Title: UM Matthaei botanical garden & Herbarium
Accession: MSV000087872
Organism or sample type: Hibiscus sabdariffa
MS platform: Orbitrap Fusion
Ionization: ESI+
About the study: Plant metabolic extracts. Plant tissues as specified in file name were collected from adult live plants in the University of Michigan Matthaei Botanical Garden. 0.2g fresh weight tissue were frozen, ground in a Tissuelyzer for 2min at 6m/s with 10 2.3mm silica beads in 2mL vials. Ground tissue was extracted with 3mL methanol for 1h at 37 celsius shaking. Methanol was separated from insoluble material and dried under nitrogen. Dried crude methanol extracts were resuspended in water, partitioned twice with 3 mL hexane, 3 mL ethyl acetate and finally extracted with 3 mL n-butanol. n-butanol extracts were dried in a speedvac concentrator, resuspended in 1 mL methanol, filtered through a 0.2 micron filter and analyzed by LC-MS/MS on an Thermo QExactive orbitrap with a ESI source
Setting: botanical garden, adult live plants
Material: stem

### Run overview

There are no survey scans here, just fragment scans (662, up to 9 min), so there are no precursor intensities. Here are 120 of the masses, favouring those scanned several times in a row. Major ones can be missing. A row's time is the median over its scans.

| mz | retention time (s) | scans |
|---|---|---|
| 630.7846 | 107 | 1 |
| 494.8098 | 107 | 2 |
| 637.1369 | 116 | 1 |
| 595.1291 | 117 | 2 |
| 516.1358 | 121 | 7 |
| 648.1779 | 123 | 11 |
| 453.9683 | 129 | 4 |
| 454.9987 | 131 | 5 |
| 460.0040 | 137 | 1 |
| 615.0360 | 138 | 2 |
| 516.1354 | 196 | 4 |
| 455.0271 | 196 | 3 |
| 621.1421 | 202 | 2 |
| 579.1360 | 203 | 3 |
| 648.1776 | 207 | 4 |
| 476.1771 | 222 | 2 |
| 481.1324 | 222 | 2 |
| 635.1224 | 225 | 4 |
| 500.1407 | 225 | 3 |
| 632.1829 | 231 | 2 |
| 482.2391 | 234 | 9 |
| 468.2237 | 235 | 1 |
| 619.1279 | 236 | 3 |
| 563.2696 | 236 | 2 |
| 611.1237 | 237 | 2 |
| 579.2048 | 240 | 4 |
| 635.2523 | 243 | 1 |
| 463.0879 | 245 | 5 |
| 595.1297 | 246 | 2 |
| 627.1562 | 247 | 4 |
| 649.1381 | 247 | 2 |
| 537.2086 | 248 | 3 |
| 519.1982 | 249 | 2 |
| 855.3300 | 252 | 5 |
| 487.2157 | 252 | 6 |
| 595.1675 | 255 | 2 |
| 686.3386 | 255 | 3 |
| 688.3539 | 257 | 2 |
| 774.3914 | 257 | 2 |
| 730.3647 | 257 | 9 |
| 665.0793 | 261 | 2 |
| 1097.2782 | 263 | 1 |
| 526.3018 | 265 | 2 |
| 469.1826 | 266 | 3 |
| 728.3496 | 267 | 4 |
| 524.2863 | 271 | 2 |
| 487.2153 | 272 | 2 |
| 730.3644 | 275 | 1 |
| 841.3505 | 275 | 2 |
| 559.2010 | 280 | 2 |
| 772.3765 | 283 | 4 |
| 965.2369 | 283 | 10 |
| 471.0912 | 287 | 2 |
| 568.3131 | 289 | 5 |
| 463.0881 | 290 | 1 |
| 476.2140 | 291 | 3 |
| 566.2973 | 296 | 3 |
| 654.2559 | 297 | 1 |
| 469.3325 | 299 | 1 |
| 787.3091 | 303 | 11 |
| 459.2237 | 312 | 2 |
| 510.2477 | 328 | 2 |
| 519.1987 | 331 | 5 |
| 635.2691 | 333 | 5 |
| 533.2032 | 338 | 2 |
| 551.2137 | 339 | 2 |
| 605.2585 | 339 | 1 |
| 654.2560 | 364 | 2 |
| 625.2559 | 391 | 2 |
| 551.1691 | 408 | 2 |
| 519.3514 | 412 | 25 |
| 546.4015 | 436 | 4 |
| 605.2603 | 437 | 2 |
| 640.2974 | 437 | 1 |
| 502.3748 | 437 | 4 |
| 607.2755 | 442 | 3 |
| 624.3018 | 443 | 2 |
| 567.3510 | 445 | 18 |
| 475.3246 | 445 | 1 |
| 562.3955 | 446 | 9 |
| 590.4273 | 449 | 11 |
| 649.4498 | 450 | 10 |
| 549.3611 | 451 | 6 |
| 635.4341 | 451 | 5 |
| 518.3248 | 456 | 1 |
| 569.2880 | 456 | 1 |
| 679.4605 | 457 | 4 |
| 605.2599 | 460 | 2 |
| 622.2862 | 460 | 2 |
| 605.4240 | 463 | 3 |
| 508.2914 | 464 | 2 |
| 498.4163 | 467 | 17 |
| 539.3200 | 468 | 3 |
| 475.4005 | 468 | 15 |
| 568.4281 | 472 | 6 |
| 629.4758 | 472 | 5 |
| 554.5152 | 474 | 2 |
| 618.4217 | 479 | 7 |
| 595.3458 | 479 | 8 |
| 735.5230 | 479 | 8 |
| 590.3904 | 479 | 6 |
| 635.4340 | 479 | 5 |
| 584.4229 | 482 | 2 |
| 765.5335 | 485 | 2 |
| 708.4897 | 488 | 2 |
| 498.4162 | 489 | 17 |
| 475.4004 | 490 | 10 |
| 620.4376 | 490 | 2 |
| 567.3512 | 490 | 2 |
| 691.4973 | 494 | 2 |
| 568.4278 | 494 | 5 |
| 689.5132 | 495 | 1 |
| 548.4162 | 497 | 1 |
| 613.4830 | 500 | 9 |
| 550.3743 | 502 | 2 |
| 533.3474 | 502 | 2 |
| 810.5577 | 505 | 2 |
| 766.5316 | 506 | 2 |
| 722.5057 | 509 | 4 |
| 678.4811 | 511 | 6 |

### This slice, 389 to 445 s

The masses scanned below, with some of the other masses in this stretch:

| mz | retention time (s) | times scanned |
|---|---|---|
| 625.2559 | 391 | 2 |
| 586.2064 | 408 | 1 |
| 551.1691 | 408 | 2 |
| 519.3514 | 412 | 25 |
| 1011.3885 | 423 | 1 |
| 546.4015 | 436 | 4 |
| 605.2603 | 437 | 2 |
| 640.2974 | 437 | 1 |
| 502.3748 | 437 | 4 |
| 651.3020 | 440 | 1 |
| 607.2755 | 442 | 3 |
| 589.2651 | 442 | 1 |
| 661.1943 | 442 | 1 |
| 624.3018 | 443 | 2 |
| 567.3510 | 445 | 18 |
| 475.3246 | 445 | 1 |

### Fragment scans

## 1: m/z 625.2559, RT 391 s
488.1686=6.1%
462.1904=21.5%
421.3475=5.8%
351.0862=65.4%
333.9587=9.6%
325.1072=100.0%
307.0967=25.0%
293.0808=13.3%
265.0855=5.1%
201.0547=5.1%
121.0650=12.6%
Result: Likely Grossamide or its isomer, COc1cc(C2Oc3c(OC)cc(C=CC(=O)NCCc4ccc(O)cc4)cc3C2C(=O)NCCc2ccc(O)cc2)ccc1O or a close isomer (C36H36N2O8, [M+H]+). Class: 2-arylbenzofuran flavonoids.
Possible structures for C36H36N2O8 [M+H]+ (probability):
  Grossamide or its isomer, COc1cc(C2Oc3c(OC)cc(C=CC(=O)NCCc4ccc(O)cc4)cc3C2C(=O)NCCc2ccc(O)cc2)ccc1O 0.36
  COc1cc(C=C(C(=O)NCCc2ccc(O)cc2)C(=Cc2ccc(O)c(OC)c2)C(=O)NCCc2ccc(O)cc2)ccc1O 0.05
  COc1cc(O)cc(C2Oc3c(OC)cc(C=CC(=O)NCCc4ccc(O)cc4)cc3C2C(=O)NCCc2ccc(O)cc2)c1 0.03
  something else 0.56
Peak formulas, by exact mass:
  121.0650 C8H9O+
  201.0547 C12H9O3+
  265.0855 C17H13O3+
  293.0808 C18H13O4+
  307.0967 C19H15O4+
  325.1072 C19H17O5+
  351.0862 C20H15O6+
  462.1904 C27H28NO6+
  488.1686 C28H26NO7+

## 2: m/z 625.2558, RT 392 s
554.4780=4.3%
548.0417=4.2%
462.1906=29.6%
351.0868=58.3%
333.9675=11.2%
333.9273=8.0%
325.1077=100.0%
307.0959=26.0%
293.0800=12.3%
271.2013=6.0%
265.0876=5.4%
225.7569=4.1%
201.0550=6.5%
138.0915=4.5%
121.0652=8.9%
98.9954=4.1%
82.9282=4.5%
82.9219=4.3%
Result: [M+H]+ of C36H36N2O8: Grossamide or its isomer, COc1cc(C2Oc3c(OC)cc(C=CC(=O)NCCc4ccc(O)cc4)cc3C2C(=O)NCCc2ccc(O)cc2)ccc1O, or an isomer much like it. Class: 2-arylbenzofuran flavonoids.
Possible structures for C36H36N2O8 [M+H]+ (probability):
  Grossamide or its isomer, COc1cc(C2Oc3c(OC)cc(C=CC(=O)NCCc4ccc(O)cc4)cc3C2C(=O)NCCc2ccc(O)cc2)ccc1O 0.49
  COc1cc(C=C(Oc2ccc(C=CC(=O)NCCc3ccc(O)cc3)cc2OC)C(=O)NCCc2ccc(O)cc2)ccc1O 0.03
  something else 0.48
Peak formulas, by exact mass:
  121.0652 C8H9O+
  138.0915 C8H12NO+
  201.0550 C12H9O3+
  265.0876 C17H13O3+
  293.0800 C18H13O4+
  307.0959 C19H15O4+
  325.1077 C19H17O5+
  351.0868 C20H15O6+
  462.1906 C27H28NO6+

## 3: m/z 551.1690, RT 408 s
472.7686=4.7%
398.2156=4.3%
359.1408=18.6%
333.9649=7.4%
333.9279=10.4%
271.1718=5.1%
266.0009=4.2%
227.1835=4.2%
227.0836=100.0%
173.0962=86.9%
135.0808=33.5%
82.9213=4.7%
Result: Candidate ion formulas, none certain: C25H31N2O10S+ 0.21. Low-mass fragments fit 135.0808 C9H11O+.

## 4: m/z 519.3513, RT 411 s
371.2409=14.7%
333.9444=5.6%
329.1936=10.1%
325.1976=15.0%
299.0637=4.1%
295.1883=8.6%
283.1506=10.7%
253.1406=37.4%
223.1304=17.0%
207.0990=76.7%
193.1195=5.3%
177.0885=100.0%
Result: No confident match or formula.

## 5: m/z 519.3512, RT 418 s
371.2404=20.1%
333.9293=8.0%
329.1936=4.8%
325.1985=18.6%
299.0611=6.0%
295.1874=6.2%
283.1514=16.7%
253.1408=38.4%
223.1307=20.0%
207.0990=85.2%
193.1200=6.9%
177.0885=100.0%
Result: No confident match or formula.

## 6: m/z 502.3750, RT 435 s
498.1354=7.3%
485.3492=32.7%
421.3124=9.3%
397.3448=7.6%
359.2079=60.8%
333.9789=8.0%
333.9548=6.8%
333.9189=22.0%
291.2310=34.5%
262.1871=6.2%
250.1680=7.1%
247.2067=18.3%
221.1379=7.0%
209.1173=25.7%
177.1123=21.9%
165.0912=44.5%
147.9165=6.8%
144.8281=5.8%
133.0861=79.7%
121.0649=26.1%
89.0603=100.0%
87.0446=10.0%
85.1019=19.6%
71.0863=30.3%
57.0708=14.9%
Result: Ion C27H52NO7+, likely [M+NH4]+ of C27H48O7; structure open. Class: Benzene and substituted derivatives.
Possible structures for C27H48O7 [M+NH4]+ (probability):
  CCCCCCC(C)(C)c1ccc(OCCOCCOCCOCCOCCOCCO)cc1 0.21
  CCCCCCCCCc1ccc(OCCOCCOCCOCCOCCOCCO)cc1 0.14
  something else 0.65
Peak formulas, by exact mass:
  57.0708 C4H9+
  71.0863 C5H11+
  85.1019 C6H13+
  87.0446 C4H7O2+
  121.0649 C8H9O+
  165.0912 C10H13O2+
  209.1173 C12H17O3+
  247.2067 C17H27O+
  359.2079 C18H31O7+
  485.3492 C27H49O7+

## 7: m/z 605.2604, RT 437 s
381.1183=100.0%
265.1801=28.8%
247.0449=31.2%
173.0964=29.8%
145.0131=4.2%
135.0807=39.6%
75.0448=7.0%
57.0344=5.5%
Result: Candidate ion formulas, none certain: C31H41O12+ 0.66. Top candidate: [M+H]+ of C31H40O12. If C31H41O12+: assigned product ions: 381.1183 C18H21O9+, 265.1801 C16H25O3+, 247.0449 C9H11O8+, 173.0964 C12H13O+, 145.0131 C5H5O5+, 135.0807 C9H11O+, 75.0448 C3H7O2+, 57.0344 C3H5O+.

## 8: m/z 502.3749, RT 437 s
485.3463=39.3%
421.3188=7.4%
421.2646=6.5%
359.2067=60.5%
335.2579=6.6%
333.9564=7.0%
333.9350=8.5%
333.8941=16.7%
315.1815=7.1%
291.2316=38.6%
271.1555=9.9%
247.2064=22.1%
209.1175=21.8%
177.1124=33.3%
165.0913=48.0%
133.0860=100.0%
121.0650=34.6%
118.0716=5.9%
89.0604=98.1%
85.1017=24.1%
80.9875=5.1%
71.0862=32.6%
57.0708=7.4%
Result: Ion C27H52NO7+, likely [M+NH4]+ of C27H48O7; structure open. Class: Benzene and substituted derivatives.
Possible structures for C27H48O7 [M+NH4]+ (probability):
  CCCCCCC(C)(C)c1ccc(OCCOCCOCCOCCOCCOCCO)cc1 0.21
  CCCCCCCCCc1ccc(OCCOCCOCCOCCOCCOCCO)cc1 0.14
  something else 0.65
Peak formulas, by exact mass:
  57.0708 C4H9+
  71.0862 C5H11+
  85.1017 C6H13+
  121.0650 C8H9O+
  165.0913 C10H13O2+
  209.1175 C12H17O3+
  247.2064 C17H27O+
  271.1555 C14H23O5+
  315.1815 C16H27O6+
  359.2067 C18H31O7+
  485.3463 C27H49O7+

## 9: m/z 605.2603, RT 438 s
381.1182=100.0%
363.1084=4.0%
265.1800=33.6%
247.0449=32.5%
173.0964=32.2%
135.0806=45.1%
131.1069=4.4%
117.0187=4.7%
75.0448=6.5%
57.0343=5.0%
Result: Candidate ion formulas, none certain: C31H41O12+ 0.68. Top candidate: [M+H]+ of C31H40O12. If C31H41O12+: peaks explained: 381.1182 C18H21O9+, 363.1084 C18H19O8+, 265.1800 C16H25O3+, 247.0449 C9H11O8+, 173.0964 C12H13O+, 135.0806 C9H11O+, 131.1069 C7H15O2+, 117.0187 C4H5O4+, 75.0448 C3H7O2+, 57.0343 C3H5O+.

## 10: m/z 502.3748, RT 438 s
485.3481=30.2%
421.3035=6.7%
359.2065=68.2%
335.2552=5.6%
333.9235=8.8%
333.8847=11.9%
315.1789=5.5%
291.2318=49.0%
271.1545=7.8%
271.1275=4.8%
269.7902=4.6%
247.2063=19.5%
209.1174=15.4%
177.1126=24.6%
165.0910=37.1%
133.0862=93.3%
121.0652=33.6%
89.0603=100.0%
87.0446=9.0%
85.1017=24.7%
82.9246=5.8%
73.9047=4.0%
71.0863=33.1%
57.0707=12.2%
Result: Ion C27H52NO7+, likely [M+NH4]+ of C27H48O7; structure open. Class: Benzene and substituted derivatives.
Possible structures for C27H48O7 [M+NH4]+ (probability):
  CCCCCCC(C)(C)c1ccc(OCCOCCOCCOCCOCCOCCO)cc1 0.21
  CCCCCCCCCc1ccc(OCCOCCOCCOCCOCCOCCO)cc1 0.14
  something else 0.65
Peak formulas, by exact mass:
  57.0707 C4H9+
  71.0863 C5H11+
  85.1017 C6H13+
  87.0446 C4H7O2+
  121.0652 C8H9O+
  165.0910 C10H13O2+
  209.1174 C12H17O3+
  247.2063 C17H27O+
  271.1545 C14H23O5+
  315.1789 C16H27O6+
  359.2065 C18H31O7+
  485.3481 C27H49O7+

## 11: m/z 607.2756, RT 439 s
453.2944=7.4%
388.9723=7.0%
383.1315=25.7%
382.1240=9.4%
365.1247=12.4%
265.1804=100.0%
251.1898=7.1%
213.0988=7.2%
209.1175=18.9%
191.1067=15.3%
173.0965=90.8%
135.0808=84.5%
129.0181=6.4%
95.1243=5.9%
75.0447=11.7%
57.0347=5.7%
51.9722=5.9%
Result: Ion C31H43O12+, likely [M+H]+ of C31H42O12; structure open. Class: Benzene and substituted derivatives.
Peak formulas, by exact mass:
  75.0447 C3H7O2+
  129.0181 C5H5O4+
  135.0808 C9H11O+
  173.0965 C12H13O+
  191.1067 C12H15O2+
  209.1175 C12H17O3+
  265.1804 C16H25O3+
  365.1247 C18H21O8+

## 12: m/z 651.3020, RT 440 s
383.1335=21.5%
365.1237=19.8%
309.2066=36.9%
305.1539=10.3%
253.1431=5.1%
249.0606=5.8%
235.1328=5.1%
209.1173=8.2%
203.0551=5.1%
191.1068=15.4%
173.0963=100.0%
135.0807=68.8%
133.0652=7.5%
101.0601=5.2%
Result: Tentative composition C33H47O13+. Another ion of the same compound would help confirm this.
Peak formulas, by exact mass:
  101.0601 C5H9O2+
  133.0652 C9H9O+
  135.0807 C9H11O+
  173.0963 C12H13O+
  191.1068 C12H15O2+
  203.0551 C8H11O6+
  209.1173 C12H17O3+
  235.1328 C14H19O3+
  249.0606 C9H13O8+
  253.1431 C14H21O4+
  305.1539 C21H21O2+
  309.2066 C18H29O4+
  365.1237 C18H21O8+
  383.1335 C18H23O9+

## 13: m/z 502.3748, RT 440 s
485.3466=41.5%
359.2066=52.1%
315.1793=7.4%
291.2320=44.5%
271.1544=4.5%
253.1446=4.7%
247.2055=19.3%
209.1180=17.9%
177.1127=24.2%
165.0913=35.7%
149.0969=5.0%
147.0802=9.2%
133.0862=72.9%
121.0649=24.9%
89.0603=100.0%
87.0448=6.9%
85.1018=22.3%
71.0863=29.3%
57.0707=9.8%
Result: Ion C27H52NO7+, likely [M+NH4]+ of C27H48O7; structure open. Class: Benzene and substituted derivatives.
Possible structures for C27H48O7 [M+NH4]+ (probability):
  CCCCCCC(C)(C)c1ccc(OCCOCCOCCOCCOCCOCCO)cc1 0.21
  CCCCCCCCCc1ccc(OCCOCCOCCOCCOCCOCCO)cc1 0.14
  something else 0.65
Peak formulas, by exact mass:
  57.0707 C4H9+
  71.0863 C5H11+
  85.1018 C6H13+
  87.0448 C4H7O2+
  121.0649 C8H9O+
  147.0802 C10H11O+
  149.0969 C10H13O+
  165.0913 C10H13O2+
  209.1180 C12H17O3+
  247.2055 C17H27O+
  253.1446 C14H21O4+
  271.1544 C14H23O5+
  315.1793 C16H27O6+
  359.2066 C18H31O7+
  485.3466 C27H49O7+

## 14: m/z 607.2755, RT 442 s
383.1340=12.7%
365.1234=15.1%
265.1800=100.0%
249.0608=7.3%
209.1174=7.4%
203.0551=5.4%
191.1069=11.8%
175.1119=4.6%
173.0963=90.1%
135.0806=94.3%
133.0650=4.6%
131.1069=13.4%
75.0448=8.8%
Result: Ion C31H43O12+, likely [M+H]+ of C31H42O12; structure open. Class: Benzene and substituted derivatives.
Peak formulas, by exact mass:
  75.0448 C3H7O2+
  131.1069 C7H15O2+
  133.0650 C9H9O+
  135.0806 C9H11O+
  173.0963 C12H13O+
  175.1119 C12H15O+
  191.1069 C12H15O2+
  203.0551 C8H11O6+
  209.1174 C12H17O3+
  249.0608 C9H13O8+
  265.1800 C16H25O3+
  365.1234 C18H21O8+
  383.1340 C18H23O9+

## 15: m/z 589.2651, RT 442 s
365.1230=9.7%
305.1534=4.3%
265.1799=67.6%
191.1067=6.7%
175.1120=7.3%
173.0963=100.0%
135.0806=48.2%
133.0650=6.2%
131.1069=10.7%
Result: Comes out with scan 11, and the two masses fit one molecule, C31H42O12, as [M+H]+ there and [M+H-H2O]+ here. That would make the ion C31H41O11+.
Peak formulas, by exact mass:
  131.1069 C7H15O2+
  133.0650 C9H9O+
  135.0806 C9H11O+
  173.0963 C12H13O+
  175.1120 C12H15O+
  191.1067 C12H15O2+
  265.1799 C16H25O3+
  305.1534 C21H21O2+
  365.1230 C18H21O8+

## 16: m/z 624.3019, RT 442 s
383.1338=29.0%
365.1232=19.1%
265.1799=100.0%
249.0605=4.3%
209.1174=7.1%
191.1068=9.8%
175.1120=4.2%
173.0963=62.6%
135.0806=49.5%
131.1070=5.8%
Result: Appears at about the same time as scan 11, and together they fit one molecule, C31H42O12, as [M+H]+ there and [M+NH4]+ here. So this ion is probably C31H46NO12+.
Peak formulas, by exact mass:
  131.1070 C7H15O2+
  135.0806 C9H11O+
  173.0963 C12H13O+
  175.1120 C12H15O+
  191.1068 C12H15O2+
  209.1174 C12H17O3+
  249.0605 C9H13O8+
  265.1799 C16H25O3+
  365.1232 C18H21O8+
  383.1338 C18H23O9+

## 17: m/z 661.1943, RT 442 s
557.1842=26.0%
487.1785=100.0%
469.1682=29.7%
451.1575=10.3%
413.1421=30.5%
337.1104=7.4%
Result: Candidate ion formulas, none certain: C32H37O13S+ 0.55; C26H38NaO18+ 0.32. Top candidate: [M+H]+ of C32H36O13S. If C32H37O13S+: fragment formulas: 557.1842 C29H33O9S+, 487.1785 C26H31O7S+, 469.1682 C26H29O6S+, 451.1575 C26H27O5S+, 413.1421 C23H25O5S+, 337.1104 C17H21O5S+.

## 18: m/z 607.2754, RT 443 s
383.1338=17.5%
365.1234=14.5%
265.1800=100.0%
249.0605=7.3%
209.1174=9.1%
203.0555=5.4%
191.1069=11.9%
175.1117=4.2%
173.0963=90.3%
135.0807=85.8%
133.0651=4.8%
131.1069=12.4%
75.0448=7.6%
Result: Ion C31H43O12+, likely [M+H]+ of C31H42O12; structure open. Class: Benzene and substituted derivatives.
Peak formulas, by exact mass:
  75.0448 C3H7O2+
  131.1069 C7H15O2+
  133.0651 C9H9O+
  135.0807 C9H11O+
  173.0963 C12H13O+
  175.1117 C12H15O+
  191.1069 C12H15O2+
  203.0555 C8H11O6+
  209.1174 C12H17O3+
  249.0605 C9H13O8+
  265.1800 C16H25O3+
  365.1234 C18H21O8+
  383.1338 C18H23O9+

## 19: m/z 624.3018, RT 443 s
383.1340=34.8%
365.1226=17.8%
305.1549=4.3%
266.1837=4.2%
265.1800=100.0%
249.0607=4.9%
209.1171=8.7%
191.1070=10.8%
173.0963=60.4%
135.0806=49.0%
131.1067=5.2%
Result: Comes out with scan 11, and the two masses fit one molecule, C31H42O12, as [M+H]+ there and [M+NH4]+ here. So this ion is probably C31H46NO12+.
Peak formulas, by exact mass:
  131.1067 C7H15O2+
  135.0806 C9H11O+
  173.0963 C12H13O+
  191.1070 C12H15O2+
  209.1171 C12H17O3+
  249.0607 C9H13O8+
  265.1800 C16H25O3+
  305.1549 C21H21O2+
  365.1226 C18H21O8+
  383.1340 C18H23O9+

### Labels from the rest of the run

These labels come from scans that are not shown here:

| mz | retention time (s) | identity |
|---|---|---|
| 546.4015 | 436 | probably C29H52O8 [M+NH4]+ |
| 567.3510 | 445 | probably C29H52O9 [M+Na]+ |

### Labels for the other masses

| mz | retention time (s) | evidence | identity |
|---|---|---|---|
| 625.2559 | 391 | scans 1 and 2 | likely Grossamide or its isomer, C36H36N2O8 [M+H]+ |
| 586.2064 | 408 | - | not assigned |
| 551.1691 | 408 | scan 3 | not assigned |
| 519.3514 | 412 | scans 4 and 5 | not assigned |
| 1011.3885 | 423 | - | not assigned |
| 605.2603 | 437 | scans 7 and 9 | not assigned |
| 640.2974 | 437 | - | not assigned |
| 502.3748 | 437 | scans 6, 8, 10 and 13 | probably C27H48O7 [M+NH4]+ |
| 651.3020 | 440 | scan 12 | tentatively C33H47O13+ |
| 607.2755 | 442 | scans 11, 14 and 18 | probably C31H42O12 [M+H]+ |
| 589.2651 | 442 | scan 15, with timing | probably [M+H-H2O]+ of the molecule that gives 607.2755 (C31H42O12) |
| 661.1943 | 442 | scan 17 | not assigned |
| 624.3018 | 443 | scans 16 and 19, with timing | probably [M+NH4]+ of the molecule that gives 607.2755 (C31H42O12) |
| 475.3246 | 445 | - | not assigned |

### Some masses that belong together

- At 442 s, 3 masses probably come from one molecule, C31H42O12: 607.2755 [M+H]+, 624.3018 [M+NH4]+ and 589.2651 [M+H-H2O]+.